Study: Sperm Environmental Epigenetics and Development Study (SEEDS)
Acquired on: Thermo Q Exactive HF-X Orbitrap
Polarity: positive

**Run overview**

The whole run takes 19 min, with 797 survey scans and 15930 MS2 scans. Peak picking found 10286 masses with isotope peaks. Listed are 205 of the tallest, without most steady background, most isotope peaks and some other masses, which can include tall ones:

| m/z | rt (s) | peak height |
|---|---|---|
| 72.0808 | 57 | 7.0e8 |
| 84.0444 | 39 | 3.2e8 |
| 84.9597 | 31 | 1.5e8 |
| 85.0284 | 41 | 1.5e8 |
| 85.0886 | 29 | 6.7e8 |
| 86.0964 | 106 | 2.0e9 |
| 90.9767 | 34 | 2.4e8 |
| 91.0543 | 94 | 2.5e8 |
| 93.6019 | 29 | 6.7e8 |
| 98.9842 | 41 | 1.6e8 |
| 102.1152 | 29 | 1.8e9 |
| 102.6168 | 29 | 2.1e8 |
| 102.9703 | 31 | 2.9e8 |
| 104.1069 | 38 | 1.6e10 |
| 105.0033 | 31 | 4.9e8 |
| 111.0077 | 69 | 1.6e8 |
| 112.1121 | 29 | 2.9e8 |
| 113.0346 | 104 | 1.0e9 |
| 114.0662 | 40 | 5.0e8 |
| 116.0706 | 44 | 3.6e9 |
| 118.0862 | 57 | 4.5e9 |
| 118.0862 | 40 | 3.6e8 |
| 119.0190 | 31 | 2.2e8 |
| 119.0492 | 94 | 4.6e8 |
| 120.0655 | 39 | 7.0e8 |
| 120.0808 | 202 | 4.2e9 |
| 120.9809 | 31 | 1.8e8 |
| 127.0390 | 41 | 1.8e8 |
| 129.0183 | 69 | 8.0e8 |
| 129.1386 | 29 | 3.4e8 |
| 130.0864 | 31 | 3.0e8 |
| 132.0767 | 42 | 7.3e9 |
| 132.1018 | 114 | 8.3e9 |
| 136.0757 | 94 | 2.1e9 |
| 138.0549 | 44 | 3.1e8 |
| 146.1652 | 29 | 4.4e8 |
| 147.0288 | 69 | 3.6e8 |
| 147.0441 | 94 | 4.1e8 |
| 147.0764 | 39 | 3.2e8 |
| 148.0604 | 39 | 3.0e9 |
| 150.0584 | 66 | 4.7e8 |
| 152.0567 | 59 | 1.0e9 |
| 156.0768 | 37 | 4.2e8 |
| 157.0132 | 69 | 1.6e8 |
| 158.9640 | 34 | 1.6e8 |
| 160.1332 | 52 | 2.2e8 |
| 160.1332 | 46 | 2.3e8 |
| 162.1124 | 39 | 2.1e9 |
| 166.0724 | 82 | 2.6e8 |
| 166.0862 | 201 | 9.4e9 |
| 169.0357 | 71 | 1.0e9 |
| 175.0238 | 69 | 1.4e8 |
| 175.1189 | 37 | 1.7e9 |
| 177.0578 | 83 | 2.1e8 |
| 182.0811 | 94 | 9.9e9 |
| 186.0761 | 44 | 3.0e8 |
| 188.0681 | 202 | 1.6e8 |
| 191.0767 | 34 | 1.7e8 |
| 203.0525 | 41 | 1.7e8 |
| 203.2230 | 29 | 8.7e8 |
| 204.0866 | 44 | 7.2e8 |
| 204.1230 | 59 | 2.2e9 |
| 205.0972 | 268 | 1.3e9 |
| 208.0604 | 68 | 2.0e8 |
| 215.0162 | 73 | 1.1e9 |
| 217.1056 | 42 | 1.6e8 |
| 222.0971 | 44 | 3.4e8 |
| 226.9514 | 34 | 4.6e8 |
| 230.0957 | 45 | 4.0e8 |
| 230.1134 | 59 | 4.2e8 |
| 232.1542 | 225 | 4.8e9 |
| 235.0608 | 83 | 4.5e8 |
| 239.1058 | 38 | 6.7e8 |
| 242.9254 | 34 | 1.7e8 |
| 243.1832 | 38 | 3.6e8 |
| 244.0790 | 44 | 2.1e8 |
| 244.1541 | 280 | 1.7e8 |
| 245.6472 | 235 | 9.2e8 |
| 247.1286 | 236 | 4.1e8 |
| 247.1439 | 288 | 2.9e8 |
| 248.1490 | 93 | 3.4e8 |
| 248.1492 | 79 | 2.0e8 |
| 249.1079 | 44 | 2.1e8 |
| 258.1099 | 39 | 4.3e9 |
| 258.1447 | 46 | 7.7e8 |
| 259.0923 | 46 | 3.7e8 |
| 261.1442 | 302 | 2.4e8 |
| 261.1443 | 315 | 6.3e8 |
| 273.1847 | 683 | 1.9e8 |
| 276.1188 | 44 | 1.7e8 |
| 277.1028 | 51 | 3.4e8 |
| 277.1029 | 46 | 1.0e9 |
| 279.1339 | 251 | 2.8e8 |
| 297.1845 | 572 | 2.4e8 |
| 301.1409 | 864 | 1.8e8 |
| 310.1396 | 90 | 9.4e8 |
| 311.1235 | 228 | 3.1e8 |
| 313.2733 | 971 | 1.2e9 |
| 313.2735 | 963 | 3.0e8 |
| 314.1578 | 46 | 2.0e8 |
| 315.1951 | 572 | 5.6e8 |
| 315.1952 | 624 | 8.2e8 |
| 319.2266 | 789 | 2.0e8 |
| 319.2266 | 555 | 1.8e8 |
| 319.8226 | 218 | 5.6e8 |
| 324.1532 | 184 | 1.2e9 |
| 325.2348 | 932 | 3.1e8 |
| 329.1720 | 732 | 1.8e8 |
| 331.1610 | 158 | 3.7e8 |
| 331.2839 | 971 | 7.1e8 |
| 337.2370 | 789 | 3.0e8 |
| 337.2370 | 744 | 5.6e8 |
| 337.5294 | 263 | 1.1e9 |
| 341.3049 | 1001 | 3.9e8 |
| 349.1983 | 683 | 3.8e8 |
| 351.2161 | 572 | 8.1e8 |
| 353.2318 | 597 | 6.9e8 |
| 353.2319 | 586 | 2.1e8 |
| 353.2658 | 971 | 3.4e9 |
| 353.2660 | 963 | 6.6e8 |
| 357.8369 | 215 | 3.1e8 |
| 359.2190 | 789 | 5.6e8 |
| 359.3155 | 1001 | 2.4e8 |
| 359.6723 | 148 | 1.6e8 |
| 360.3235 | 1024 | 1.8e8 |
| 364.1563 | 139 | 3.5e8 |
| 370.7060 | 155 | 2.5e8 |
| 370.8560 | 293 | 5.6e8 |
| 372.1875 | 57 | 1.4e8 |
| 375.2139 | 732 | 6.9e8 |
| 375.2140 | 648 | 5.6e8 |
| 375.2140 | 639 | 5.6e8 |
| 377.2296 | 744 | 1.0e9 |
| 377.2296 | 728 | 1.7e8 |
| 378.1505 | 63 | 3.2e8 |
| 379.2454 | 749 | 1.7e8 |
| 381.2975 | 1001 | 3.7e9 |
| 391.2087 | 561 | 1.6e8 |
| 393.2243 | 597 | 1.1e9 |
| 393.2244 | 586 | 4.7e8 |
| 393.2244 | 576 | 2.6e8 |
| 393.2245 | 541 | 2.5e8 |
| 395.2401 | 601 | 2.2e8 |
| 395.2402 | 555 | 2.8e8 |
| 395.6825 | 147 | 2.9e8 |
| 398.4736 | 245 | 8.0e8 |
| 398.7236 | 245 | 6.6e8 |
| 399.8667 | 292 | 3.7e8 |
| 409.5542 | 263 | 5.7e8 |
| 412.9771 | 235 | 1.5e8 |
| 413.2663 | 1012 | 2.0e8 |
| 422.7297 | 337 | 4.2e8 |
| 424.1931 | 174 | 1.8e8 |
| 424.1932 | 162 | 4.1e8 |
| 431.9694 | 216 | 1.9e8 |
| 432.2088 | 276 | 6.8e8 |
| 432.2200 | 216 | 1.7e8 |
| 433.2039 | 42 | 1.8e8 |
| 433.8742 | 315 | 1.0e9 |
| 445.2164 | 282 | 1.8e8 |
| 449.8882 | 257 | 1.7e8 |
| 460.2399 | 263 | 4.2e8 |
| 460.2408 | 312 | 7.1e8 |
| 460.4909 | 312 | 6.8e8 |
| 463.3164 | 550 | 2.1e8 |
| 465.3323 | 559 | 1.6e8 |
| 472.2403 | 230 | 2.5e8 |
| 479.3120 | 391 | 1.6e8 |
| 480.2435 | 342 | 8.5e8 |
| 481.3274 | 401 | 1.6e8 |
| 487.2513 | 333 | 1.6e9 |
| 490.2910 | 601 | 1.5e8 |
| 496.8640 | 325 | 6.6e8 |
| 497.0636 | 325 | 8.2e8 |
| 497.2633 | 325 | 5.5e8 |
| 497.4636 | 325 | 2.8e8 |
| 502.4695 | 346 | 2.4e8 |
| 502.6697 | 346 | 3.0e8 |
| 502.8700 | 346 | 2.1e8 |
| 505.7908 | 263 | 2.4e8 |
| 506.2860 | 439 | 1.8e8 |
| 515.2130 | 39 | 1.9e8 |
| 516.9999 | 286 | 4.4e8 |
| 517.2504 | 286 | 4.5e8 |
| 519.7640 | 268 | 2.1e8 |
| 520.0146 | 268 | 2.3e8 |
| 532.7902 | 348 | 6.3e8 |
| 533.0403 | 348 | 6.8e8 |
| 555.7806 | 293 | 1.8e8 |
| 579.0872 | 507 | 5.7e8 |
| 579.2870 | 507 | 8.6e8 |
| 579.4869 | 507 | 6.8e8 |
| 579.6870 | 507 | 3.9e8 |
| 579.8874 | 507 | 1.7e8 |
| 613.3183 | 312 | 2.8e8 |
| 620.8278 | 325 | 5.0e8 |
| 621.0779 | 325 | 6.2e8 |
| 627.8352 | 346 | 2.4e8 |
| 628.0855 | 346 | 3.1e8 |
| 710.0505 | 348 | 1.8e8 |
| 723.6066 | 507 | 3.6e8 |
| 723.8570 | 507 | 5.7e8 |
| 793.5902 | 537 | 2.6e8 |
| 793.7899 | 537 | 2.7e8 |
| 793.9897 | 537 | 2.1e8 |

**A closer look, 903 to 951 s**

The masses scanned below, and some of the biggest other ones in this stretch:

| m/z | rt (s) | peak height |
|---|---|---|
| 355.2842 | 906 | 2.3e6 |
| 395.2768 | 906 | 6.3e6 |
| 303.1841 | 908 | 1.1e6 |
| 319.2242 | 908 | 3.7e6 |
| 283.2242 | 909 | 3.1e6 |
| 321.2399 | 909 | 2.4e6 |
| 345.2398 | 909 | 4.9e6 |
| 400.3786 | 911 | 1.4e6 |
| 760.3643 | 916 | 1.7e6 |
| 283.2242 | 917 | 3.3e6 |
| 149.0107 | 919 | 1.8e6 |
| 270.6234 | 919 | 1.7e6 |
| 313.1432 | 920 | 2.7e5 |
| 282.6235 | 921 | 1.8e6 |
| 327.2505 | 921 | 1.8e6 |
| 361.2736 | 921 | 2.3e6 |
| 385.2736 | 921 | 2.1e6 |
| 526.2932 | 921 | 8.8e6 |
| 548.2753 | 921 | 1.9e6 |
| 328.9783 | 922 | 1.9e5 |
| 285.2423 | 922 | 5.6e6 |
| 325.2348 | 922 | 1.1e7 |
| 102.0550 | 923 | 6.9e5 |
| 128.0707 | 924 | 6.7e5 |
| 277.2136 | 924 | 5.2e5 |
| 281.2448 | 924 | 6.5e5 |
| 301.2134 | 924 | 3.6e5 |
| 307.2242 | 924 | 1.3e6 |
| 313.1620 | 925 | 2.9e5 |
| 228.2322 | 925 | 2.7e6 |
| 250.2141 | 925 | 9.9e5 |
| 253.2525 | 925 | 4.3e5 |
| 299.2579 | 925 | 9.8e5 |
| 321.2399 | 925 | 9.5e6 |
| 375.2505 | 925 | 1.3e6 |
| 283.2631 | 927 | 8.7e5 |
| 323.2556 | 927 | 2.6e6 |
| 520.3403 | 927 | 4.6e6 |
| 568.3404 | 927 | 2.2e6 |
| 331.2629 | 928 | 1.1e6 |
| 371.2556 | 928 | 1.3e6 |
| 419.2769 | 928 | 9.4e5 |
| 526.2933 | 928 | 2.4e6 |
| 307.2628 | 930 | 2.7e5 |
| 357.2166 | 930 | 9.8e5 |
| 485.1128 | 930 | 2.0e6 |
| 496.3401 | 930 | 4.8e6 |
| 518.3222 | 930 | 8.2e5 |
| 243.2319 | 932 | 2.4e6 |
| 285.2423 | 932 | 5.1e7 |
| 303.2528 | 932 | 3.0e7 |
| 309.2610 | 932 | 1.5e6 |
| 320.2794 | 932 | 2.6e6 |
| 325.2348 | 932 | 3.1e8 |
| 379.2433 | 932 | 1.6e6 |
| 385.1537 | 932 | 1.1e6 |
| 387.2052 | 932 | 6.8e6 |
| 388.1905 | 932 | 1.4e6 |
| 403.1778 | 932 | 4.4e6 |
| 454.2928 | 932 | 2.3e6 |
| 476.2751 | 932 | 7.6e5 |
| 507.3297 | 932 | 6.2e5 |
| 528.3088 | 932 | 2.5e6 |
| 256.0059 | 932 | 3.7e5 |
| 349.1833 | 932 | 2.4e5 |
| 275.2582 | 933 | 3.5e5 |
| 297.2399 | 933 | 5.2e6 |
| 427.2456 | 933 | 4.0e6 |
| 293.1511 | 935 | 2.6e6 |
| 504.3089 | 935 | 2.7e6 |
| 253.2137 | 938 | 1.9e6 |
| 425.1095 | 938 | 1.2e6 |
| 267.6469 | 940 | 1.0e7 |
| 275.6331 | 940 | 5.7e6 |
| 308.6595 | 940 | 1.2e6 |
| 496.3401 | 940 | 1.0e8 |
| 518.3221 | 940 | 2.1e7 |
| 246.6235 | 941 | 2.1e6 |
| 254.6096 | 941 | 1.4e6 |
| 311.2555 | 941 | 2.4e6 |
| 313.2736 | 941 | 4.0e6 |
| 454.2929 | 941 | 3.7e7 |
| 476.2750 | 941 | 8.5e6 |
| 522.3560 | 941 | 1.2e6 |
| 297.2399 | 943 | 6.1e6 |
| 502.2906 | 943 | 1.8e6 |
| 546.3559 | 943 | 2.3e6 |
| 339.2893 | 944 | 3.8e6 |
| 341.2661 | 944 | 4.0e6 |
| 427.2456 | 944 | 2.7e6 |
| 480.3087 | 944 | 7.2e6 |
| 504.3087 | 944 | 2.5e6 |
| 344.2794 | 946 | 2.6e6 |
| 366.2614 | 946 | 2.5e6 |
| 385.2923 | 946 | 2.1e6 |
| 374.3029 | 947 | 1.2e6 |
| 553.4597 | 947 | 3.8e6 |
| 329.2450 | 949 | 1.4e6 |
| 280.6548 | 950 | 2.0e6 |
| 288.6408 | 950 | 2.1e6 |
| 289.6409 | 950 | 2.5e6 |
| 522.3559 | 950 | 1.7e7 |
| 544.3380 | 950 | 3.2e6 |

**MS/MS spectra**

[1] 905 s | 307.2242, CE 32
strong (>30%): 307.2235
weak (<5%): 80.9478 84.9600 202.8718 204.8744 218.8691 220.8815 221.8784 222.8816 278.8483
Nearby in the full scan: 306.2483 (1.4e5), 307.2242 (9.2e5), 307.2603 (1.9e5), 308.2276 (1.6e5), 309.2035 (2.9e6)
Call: Best ion formula, uncertain: C17H32NaO3+. Another ion of the same compound would help confirm this.

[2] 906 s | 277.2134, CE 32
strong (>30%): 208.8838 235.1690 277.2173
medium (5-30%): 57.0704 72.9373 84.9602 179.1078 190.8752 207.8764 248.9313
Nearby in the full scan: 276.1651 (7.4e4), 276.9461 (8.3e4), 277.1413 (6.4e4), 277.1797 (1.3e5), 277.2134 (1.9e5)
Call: Best ion formula, uncertain: C16H30NaO2+. Another ion of the same compound would help confirm this. The spectrum may be mixed.

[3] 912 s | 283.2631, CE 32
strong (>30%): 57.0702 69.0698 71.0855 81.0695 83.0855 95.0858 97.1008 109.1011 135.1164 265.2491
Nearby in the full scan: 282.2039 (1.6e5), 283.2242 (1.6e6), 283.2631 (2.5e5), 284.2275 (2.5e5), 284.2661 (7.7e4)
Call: The ion is C18H35O2+. May be an in-source fragment. Estimated probability 1.00.
Annotated peaks: 135.1164 C10H15+; 109.1011 C8H13+; 97.1008 C7H13+; 95.0858 C7H11+; 83.0855 C6H11+; 81.0695 C6H9+; 71.0855 C5H11+; 69.0698 C5H9+; 57.0702 C4H9+

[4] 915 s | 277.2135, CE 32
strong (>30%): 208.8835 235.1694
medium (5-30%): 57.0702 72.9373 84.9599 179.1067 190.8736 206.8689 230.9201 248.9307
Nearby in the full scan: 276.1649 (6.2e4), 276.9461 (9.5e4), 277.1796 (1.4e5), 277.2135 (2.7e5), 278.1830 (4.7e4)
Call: Fragments with one fitting formula: 57.0702 C4H9+. No formula scored well. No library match. The spectrum may be mixed.

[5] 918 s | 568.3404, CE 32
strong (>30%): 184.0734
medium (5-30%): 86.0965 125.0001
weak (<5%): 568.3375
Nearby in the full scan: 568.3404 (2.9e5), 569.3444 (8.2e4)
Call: The ion is C30H51NO7P+. Estimated probability 0.98. Class: Glycerophospholipids.
Annotated peaks: 568.3375 precursor; 184.0734 C5H15NO4P+; 125.0001 C2H6O4P+; 86.0965 C5H12N+

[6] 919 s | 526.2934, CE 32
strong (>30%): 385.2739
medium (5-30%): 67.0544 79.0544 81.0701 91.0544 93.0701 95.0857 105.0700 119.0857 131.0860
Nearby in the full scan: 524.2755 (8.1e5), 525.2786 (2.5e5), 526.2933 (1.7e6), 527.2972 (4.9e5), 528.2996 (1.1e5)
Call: [M+H]+ of LPE 22:6, C27H44NO7P (rule-based lipid annotation).
Annotated peaks: 385.2739 C25H37O3+; 131.0860 C10H11+; 119.0857 C9H11+; 105.0700 C8H9+; 95.0857 C7H11+; 93.0701 C7H9+; 91.0544 C7H7+; 81.0701 C6H9+; 79.0544 C6H7+; 67.0544 C5H7+

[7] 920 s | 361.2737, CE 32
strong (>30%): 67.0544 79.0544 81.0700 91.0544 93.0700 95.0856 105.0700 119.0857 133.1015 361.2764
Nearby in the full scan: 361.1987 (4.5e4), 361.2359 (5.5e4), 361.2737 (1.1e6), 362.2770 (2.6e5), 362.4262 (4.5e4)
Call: Best formula C23H36O3 as [M+H]+; not identified further.
Annotated peaks: 361.2764 precursor; 133.1015 C10H13+; 119.0857 C9H11+; 105.0700 C8H9+; 95.0856 C7H11+; 93.0700 C7H9+; 91.0544 C7H7+; 81.0700 C6H9+; 79.0544 C6H7+; 67.0544 C5H7+

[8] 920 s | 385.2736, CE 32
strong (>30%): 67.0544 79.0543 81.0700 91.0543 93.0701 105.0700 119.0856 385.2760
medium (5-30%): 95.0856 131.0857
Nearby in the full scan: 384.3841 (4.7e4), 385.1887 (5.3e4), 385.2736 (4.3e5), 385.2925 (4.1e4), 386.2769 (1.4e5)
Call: Elutes with scan 6, which has this ion among its fragments, so it may be a piece broken off in the ion source. Without that clue: The ion is C25H37O3+. Estimated probability 0.99.
Annotated peaks: 385.2760 precursor; 131.0857 C10H11+; 119.0856 C9H11+; 105.0700 C8H9+; 95.0856 C7H11+; 93.0701 C7H9+; 91.0543 C7H7+; 81.0700 C6H9+; 79.0543 C6H7+; 67.0544 C5H7+

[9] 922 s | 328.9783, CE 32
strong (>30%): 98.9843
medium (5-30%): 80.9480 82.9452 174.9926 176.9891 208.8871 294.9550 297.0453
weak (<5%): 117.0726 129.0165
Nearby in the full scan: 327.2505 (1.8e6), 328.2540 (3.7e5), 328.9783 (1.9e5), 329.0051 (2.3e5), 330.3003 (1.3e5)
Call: Likely inorganic or metal-containing ion. Estimated probability 0.80. The spectrum may be mixed.

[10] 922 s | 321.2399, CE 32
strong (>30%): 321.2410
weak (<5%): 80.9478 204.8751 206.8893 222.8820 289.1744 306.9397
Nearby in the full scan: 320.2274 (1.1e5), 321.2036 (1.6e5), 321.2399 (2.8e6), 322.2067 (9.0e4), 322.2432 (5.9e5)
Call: The ion is C18H34NaO3+. Another ion of the same compound would help confirm this.

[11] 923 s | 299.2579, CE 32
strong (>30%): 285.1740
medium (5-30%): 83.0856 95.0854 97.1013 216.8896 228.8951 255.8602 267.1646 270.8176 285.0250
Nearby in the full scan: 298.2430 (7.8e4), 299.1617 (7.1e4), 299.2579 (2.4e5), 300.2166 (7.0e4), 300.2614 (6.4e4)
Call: The ion is C18H35O3+. This scan alone may not settle the call. Some main peaks are unassigned, so the spectrum may be mixed.

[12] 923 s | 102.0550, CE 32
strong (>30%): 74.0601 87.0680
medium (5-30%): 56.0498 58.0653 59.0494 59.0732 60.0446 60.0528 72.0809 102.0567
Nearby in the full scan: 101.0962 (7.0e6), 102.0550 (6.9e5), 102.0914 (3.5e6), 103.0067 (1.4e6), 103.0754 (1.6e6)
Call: C4H8NO2+; most likely C4H7NO2 as [M+H]+. No structure assigned. The spectrum may be mixed.

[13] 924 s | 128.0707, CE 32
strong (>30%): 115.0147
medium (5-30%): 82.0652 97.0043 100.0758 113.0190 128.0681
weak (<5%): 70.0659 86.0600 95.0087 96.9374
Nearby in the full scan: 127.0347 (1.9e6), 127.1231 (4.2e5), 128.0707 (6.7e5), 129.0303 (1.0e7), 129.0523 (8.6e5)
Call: Best ion formula, uncertain: C6H10NO2+. This spectrum alone may not be enough to confirm it. Some main peaks are unassigned, so the spectrum may be mixed.

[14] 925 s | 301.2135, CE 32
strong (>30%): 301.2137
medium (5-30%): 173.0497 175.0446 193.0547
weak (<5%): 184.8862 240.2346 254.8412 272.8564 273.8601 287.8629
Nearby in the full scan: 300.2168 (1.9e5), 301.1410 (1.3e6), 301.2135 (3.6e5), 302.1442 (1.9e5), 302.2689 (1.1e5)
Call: Best ion formula, uncertain: C18H30NaO2+. Another ion of the same compound would help confirm this. The spectrum may be mixed.

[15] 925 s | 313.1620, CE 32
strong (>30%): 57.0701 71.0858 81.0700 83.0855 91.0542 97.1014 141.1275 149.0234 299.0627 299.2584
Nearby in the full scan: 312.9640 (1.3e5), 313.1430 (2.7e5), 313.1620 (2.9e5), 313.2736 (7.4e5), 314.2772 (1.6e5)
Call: Likely siloxane background ion. This scan alone may not settle the call. Estimated probability 0.93. The spectrum may be mixed.

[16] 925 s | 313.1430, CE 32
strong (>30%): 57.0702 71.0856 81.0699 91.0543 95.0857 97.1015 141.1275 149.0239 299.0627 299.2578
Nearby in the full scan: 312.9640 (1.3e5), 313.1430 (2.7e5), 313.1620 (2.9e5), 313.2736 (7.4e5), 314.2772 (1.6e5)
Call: Fragments with one fitting formula: 141.1275 C9H17O+, 97.1015 C7H13+, 95.0857 C7H11+, 91.0543 C7H7+, 81.0699 C6H9+, 71.0856 C5H11+, 57.0702 C4H9+. No formula scored well. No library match. The spectrum may be mixed.

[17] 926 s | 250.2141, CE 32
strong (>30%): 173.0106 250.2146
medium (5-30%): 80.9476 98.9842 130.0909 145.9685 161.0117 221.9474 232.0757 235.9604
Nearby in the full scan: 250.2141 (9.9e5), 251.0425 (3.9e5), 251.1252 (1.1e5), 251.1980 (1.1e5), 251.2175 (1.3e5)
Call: The ion is C14H29NNaO+. Another ion of the same compound would help confirm this.

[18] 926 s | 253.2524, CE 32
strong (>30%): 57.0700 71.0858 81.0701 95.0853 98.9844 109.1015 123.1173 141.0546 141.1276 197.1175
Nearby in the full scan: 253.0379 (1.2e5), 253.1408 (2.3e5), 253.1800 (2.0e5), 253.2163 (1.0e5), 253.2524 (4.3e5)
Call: The ion is C17H33O+. Estimated probability 0.99. The spectrum may be mixed.
Annotated peaks: 141.1276 C9H17O+; 123.1173 C9H15+; 109.1015 C8H13+; 95.0853 C7H11+; 81.0701 C6H9+; 71.0858 C5H11+; 57.0700 C4H9+

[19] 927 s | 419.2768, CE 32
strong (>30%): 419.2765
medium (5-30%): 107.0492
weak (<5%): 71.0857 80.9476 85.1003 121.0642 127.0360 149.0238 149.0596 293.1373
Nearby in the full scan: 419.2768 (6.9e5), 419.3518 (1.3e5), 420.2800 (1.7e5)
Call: Fragments with one fitting formula: 107.0492 C7H7O+, 71.0857 C5H11+. Tentative formulas, best first: C23H40NaO5+ 0.29. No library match.

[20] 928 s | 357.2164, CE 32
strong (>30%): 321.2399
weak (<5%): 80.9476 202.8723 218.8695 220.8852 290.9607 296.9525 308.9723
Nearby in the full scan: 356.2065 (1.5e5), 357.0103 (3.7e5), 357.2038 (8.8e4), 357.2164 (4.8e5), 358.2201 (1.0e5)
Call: Best ion formula, uncertain: C18H35ClNaO3+. Estimated probability 0.82. The spectrum may be mixed.
Possible structures for C18H35ClO3 [M+Na]+ (probability): CCCCCCC(O)C(Cl)CCCCCCCCCC(=O)O (0.06); CCCCCCC(Cl)C(O)CCCCCCCCCC(=O)O (0.03); 9-Chloro-10-hydroxyoctadecanoic acid, CCCCCCCCC(O)C(Cl)CCCCCCCC(=O)O (0.03); none of these (0.88)
Annotated peaks: 321.2399 C18H34NaO3+ (HCl lost)

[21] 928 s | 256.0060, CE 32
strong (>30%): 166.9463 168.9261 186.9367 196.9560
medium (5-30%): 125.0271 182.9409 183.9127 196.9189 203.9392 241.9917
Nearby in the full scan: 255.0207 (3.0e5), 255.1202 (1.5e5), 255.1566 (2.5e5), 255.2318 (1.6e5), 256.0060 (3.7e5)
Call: Likely inorganic or metal-containing ion. Estimated probability 0.80.

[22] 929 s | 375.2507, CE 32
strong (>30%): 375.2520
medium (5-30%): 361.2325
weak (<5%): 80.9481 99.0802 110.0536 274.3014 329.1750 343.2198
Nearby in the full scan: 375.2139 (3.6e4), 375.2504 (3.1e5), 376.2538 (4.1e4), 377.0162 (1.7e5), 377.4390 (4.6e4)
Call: The ion is C21H36NaO4+. Another ion of the same compound would help confirm this.

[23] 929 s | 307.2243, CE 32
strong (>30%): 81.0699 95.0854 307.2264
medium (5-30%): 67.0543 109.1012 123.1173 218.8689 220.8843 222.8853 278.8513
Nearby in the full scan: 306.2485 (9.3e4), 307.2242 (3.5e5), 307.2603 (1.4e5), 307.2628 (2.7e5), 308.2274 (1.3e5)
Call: Fragments with one fitting formula: 123.1173 C9H15+, 109.1012 C8H13+, 95.0854 C7H11+, 81.0699 C6H9+, 67.0543 C5H7+. Tentative formulas, best first: C17H32NaO3+ 0.12. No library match. The spectrum may be mixed.

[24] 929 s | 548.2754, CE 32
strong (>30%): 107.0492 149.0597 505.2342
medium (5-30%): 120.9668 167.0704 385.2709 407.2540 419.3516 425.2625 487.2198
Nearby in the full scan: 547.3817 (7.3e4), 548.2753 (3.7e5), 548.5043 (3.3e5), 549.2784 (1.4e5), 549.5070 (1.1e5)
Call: Elutes with scan 6, and together they fit one molecule, C27H44NO7P, as [M+H]+ there and [M+Na]+ here. Tentatively the lipid LPE 22:6 (C27H44NO7P, [M+Na]+). Estimated probability 0.50.
Annotated peaks: 505.2342 C25H39NaO7P+ (C2H5N lost); 167.0704 C9H11O3+; 149.0597 C9H9O2+; 107.0492 C7H7O+

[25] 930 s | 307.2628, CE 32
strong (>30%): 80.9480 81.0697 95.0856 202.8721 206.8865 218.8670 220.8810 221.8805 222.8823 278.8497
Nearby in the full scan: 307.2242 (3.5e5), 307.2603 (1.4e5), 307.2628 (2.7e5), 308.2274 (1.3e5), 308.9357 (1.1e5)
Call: Best ion formula, uncertain: C20H35O2+. This spectrum alone may not be enough to confirm it. The spectrum may be mixed.

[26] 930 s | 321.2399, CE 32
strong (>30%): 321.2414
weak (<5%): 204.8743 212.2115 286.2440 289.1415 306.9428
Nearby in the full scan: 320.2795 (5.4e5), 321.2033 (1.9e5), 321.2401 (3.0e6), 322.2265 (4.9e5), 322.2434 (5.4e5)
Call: Best ion formula, uncertain: C18H34NaO3+. This scan alone may not settle the call.

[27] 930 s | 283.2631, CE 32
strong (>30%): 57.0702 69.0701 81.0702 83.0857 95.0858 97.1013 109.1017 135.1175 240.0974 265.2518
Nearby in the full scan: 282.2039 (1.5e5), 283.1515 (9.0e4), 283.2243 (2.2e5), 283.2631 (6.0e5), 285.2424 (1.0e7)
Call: Neutral losses: H2O to 265.2518. Fragments with one fitting formula: 109.1017 C8H13+, 97.1013 C7H13+, 95.0858 C7H11+, 83.0857 C6H11+, 81.0702 C6H9+, 69.0701 C5H9+, 57.0702 C4H9+. No formula scored well. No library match.

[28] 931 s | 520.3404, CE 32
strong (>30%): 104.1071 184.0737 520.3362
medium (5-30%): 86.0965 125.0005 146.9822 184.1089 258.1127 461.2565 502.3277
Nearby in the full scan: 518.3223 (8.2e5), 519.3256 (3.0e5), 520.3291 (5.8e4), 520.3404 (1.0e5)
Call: Tentatively the lipid LPC 18:2 (C26H50NO7P, [M+H]+). Estimated probability 0.60.
Annotated peaks: 520.3362 precursor; 502.3277 C26H49NO6P+ (H2O lost); 258.1127 C15H16NO3+; 184.1089 C6H19NO3P+; 184.0737 C5H15NO4P+; 125.0005 C2H6O4P+; 104.1071 C5H14NO+; 86.0965 C5H12N+

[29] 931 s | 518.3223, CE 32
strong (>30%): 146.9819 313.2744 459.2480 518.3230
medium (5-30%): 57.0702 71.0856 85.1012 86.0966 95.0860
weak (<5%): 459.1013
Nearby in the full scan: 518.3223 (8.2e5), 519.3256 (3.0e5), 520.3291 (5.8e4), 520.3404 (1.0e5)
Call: Probably LPC 16:0, C24H50NO7P, as [M+Na]+. Estimated probability 0.72.
Annotated peaks: 518.3230 precursor; 459.2480 C21H41NaO7P+ (C3H9N lost); 313.2744 C19H37O3+; 146.9819 C2H5NaO4P+; 95.0860 C7H11+; 86.0966 C5H12N+; 85.1012 C6H13+; 71.0856 C5H11+; 57.0702 C4H9+

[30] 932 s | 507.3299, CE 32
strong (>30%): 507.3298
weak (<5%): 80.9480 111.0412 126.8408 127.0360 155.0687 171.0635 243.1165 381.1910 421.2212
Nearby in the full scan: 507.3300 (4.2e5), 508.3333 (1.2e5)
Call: C27H48NaO7+; most likely C27H48O7 as [M+Na]+. No structure assigned. Estimated probability 0.94. Class: Benzene and substituted derivatives.
Possible structures for C27H48O7 [M+Na]+ (probability): CCCCCCC(C)(C)c1ccc(OCCOCCOCCOCCOCCOCCO)cc1 (0.48); CCC(C)(C)CC(C)(C)c1ccc(OCCOCCOCCOCCOCCOCCO)cc1 (in silico) (0.03); none of these (0.49)
Annotated peaks: 507.3298 precursor; 421.2212 C21H34NaO7+ (C6H14 lost); 171.0635 C6H12NaO4+; 155.0687 C6H12NaO3+; 127.0360 C4H8NaO3+; 111.0412 C4H8NaO2+

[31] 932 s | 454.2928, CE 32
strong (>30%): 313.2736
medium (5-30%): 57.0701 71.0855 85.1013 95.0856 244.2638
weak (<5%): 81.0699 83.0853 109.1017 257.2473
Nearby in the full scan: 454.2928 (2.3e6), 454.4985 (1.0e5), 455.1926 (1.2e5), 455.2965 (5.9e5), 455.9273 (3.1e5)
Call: lysophosphatidylethanolamine; LPE 16:0; C21H44NO7P; [M+H]+.
Annotated peaks: 313.2736 C19H37O3+; 244.2638 C15H34NO+; 95.0856 C7H11+; 85.1013 C6H13+; 71.0855 C5H11+; 57.0701 C4H9+

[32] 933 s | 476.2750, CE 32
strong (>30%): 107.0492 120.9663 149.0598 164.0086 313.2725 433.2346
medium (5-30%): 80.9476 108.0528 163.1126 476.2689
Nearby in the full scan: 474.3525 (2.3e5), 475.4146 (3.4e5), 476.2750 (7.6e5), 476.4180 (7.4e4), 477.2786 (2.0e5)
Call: Comes out with scan 31, and the two masses fit one molecule, C21H44NO7P, as [M+H]+ there and [M+Na]+ here. Probably LPE 16:0, C21H44NO7P, as [M+Na]+. Estimated probability 0.72.
Annotated peaks: 164.0086 C2H8NNaO4P+; 163.1126 C11H15O+; 149.0598 C9H9O2+; 107.0492 C7H7O+

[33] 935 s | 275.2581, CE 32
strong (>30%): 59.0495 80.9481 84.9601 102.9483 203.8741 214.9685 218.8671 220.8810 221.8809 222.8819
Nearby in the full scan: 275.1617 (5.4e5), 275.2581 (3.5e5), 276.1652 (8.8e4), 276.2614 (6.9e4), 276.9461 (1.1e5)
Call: Best ion formula, uncertain: C16H35O3+. This scan alone may not settle the call. The spectrum may be mixed.

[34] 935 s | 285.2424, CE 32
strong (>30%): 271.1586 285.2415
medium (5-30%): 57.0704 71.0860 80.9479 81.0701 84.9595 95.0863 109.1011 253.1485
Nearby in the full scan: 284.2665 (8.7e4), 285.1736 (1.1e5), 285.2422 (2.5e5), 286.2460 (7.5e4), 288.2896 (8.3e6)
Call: The ion is C17H33O3+.

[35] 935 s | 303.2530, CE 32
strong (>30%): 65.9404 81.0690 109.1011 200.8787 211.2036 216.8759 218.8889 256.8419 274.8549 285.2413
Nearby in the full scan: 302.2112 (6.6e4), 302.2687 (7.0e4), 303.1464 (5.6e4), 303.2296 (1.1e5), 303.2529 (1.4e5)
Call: The ion is C17H35O4+. Another ion of the same compound would help confirm this. Some main peaks are unassigned, so the spectrum may be mixed. The spectrum may be mixed.

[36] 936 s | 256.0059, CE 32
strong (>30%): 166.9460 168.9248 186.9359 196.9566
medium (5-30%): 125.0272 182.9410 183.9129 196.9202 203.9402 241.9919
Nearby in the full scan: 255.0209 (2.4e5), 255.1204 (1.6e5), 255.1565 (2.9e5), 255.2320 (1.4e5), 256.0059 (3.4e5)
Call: Likely inorganic or metal-containing ion. Estimated probability 0.80.

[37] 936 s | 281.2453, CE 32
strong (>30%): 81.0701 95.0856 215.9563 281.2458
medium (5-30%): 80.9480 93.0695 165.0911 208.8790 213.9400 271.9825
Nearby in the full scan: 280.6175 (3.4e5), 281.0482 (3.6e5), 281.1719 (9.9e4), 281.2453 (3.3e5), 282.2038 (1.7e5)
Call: Fragments with one fitting formula: 93.0695 C7H9+, 81.0701 C6H9+. No formula scored well. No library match. The spectrum may be mixed.

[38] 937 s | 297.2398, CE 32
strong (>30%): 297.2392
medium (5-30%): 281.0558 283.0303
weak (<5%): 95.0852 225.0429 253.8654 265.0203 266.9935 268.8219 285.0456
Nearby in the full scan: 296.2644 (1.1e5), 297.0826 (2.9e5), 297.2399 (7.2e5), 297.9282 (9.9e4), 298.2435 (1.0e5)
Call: Likely siloxane background ion. This scan alone may not settle the call. Estimated probability 0.93.

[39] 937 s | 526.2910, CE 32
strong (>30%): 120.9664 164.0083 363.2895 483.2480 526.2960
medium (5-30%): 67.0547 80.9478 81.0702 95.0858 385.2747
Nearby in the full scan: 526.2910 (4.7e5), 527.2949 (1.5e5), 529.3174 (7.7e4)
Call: Fragments with one fitting formula: 95.0858 C7H11+, 81.0702 C6H9+, 67.0547 C5H7+. No formula scored well. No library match.

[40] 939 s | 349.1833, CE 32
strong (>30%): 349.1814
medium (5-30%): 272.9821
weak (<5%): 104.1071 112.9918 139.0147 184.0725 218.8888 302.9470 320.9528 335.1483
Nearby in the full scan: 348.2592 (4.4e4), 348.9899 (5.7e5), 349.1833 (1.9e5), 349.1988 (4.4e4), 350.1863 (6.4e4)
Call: Fragments with one fitting formula: 104.1071 C5H14NO+. No formula scored well. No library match. The spectrum may be mixed.

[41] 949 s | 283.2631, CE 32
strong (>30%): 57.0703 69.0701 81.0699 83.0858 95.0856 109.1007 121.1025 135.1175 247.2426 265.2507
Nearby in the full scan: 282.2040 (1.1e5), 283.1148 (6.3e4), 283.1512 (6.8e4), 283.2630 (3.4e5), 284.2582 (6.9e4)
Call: The ion is C18H35O2+. Estimated probability 1.00.
Annotated peaks: 247.2426 C18H31+ (2 H2O lost); 135.1175 C10H15+; 109.1007 C8H13+; 95.0856 C7H11+; 83.0858 C6H11+; 81.0699 C6H9+; 69.0701 C5H9+; 57.0703 C4H9+

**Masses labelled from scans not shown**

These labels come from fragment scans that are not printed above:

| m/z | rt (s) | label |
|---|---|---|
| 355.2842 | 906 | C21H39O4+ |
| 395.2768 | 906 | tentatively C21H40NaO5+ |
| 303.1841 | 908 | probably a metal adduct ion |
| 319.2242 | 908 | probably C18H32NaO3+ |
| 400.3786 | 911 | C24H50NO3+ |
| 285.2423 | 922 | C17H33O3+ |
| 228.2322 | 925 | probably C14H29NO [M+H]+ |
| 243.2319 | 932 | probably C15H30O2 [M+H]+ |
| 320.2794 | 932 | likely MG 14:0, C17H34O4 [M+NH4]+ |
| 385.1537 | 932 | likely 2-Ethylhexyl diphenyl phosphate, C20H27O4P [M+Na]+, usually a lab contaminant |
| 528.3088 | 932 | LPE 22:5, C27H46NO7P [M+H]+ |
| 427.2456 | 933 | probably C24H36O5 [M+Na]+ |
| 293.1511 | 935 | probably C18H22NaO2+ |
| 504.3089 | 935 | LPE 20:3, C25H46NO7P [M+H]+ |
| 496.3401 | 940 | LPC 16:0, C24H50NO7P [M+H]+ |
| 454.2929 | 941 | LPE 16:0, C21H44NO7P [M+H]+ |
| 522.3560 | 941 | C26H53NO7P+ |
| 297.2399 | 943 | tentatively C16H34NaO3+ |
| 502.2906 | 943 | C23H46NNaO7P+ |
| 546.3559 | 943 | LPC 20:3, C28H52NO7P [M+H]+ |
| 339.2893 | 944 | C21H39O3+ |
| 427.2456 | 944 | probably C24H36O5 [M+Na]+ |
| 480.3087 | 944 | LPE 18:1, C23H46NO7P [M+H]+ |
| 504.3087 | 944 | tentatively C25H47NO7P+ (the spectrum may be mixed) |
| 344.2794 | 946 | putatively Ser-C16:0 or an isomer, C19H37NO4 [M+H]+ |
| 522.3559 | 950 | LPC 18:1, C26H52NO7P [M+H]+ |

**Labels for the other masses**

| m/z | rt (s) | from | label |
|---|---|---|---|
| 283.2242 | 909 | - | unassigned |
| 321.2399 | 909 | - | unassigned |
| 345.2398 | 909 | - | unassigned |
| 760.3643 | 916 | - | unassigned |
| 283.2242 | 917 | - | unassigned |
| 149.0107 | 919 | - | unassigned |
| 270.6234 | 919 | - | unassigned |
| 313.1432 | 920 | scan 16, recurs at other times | unassigned (perhaps background, or a peak's tail) |
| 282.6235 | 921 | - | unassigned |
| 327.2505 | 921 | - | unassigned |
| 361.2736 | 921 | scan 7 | probably C23H36O3 [M+H]+ |
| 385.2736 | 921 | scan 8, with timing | C25H37O3+, probably an in-source fragment of the molecule that gives 526.2932 (LPE 22:6) |
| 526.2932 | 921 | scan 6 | LPE 22:6, C27H44NO7P [M+H]+ |
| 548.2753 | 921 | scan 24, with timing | probably [M+Na]+ of the molecule that gives 526.2932 (LPE 22:6) |
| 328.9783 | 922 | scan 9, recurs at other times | probably an inorganic or metal-containing ion (perhaps background, or a peak's tail) |
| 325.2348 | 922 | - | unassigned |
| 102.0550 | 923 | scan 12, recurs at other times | probably C4H7NO2 [M+H]+ (the spectrum may be mixed) (perhaps background, or a peak's tail) |
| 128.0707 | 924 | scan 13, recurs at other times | tentatively C6H10NO2+ (the spectrum may be mixed) (perhaps background, or a peak's tail) |
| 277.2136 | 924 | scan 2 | tentatively C16H30NaO2+ (the spectrum may be mixed) |
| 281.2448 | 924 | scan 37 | unassigned |
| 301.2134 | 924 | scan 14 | tentatively C18H30NaO2+ (the spectrum may be mixed) |
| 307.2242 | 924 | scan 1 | tentatively C17H32NaO3+ |
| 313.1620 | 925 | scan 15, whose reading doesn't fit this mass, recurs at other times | unassigned (perhaps background, or a peak's tail) |
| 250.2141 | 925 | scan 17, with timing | probably [M+Na]+ of the molecule that gives 228.2322 (C14H29NO) |
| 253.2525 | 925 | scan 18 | C17H33O+ (the spectrum may be mixed) |
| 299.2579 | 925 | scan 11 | probably C18H35O3+ (the spectrum may be mixed) |
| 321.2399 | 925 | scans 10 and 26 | probably C18H34NaO3+ |
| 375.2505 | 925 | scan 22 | probably C21H36NaO4+ |
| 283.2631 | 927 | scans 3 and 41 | C18H35O2+ |
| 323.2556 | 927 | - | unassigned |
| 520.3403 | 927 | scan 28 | tentatively LPC 18:2, C26H50NO7P [M+H]+ |
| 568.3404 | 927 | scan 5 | C30H51NO7P+ |
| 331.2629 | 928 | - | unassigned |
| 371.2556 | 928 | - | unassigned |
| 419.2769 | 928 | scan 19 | unassigned |
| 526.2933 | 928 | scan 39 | unassigned |
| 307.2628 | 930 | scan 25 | tentatively C20H35O2+ (the spectrum may be mixed) |
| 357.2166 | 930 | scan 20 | tentatively C18H35ClNaO3+ (the spectrum may be mixed) |
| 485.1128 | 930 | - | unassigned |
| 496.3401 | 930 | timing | probably [M+H]+ of the molecule that gives 518.3222 (likely LPC 16:0) |
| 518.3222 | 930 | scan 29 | likely LPC 16:0, C24H50NO7P [M+Na]+ |
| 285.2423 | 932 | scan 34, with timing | probably [M+H-H2O]+ of the molecule that gives 320.2794 (likely MG 14:0) |
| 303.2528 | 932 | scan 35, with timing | probably [M+H]+ of the molecule that gives 320.2794 (likely MG 14:0) |
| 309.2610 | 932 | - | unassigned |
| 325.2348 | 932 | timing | probably [M+Na]+ of the molecule that gives 320.2794 (likely MG 14:0) |
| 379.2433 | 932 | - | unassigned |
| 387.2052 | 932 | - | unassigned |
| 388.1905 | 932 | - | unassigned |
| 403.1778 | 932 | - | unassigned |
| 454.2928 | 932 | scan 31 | LPE 16:0, C21H44NO7P [M+H]+ |
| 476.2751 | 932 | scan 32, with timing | probably [M+Na]+ of the molecule that gives 454.2928 (LPE 16:0) |
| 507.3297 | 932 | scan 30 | probably C27H48O7 [M+Na]+ |
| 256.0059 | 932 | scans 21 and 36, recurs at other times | probably an inorganic or metal-containing ion (perhaps background, or a peak's tail) |
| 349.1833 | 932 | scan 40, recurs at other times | unassigned (perhaps background, or a peak's tail) |
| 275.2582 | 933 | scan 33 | tentatively C16H35O3+ (the spectrum may be mixed) |
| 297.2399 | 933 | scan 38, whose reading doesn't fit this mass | unassigned |
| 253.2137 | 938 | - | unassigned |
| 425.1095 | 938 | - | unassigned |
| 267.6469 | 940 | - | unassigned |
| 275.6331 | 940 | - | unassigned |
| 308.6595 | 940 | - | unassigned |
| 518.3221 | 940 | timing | probably [M+Na]+ of the molecule that gives 496.3401 (LPC 16:0) |
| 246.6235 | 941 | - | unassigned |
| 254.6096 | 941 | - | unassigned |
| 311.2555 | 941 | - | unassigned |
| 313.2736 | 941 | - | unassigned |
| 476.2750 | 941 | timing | probably [M+Na]+ of the molecule that gives 454.2929 (LPE 16:0) |
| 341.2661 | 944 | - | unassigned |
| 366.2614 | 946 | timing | probably [M+Na]+ of the molecule that gives 344.2794 (putatively Ser-C16:0 or an isomer) |
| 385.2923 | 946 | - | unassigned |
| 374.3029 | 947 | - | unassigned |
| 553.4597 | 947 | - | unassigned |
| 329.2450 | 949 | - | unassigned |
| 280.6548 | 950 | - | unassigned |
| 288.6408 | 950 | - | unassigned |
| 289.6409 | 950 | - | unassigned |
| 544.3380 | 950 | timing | probably [M+Na]+ of the molecule that gives 522.3559 (LPC 18:1) |

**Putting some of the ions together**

- At 921 s, 3 masses probably come from one molecule, LPE 22:6 (C27H44NO7P): 526.2932 [M+H]+, 548.2753 [M+Na]+ and 385.2736 fragment.
- At 925 s, 2 masses probably come from one molecule, C14H29NO: 228.2322 [M+H]+ and 250.2141 [M+Na]+.
- At 930 s, 2 masses probably come from one molecule, likely LPC 16:0 (C24H50NO7P): 518.3222 [M+Na]+ and 496.3401 [M+H]+.
- At 932 s, 2 masses probably come from one molecule, LPE 16:0 (C21H44NO7P): 454.2928 [M+H]+ and 476.2751 [M+Na]+.
- At 932 s, 4 masses probably come from one molecule, likely MG 14:0 (C17H34O4): 320.2794 [M+NH4]+, 303.2528 [M+H]+, 325.2348 [M+Na]+ and 285.2423 [M+H-H2O]+.
- At 940 s, 2 masses probably come from one molecule, LPC 16:0 (C24H50NO7P): 496.3401 [M+H]+ and 518.3221 [M+Na]+.
- At 941 s, 2 masses probably come from one molecule, LPE 16:0 (C21H44NO7P): 454.2929 [M+H]+ and 476.2750 [M+Na]+.
- At 946 s, 2 masses probably come from one molecule, putatively Ser-C16:0 or an isomer (C19H37NO4): 344.2794 [M+H]+ and 366.2614 [M+Na]+.
- At 950 s, 2 masses probably come from one molecule, LPC 18:1 (C26H52NO7P): 522.3559 [M+H]+ and 544.3380 [M+Na]+.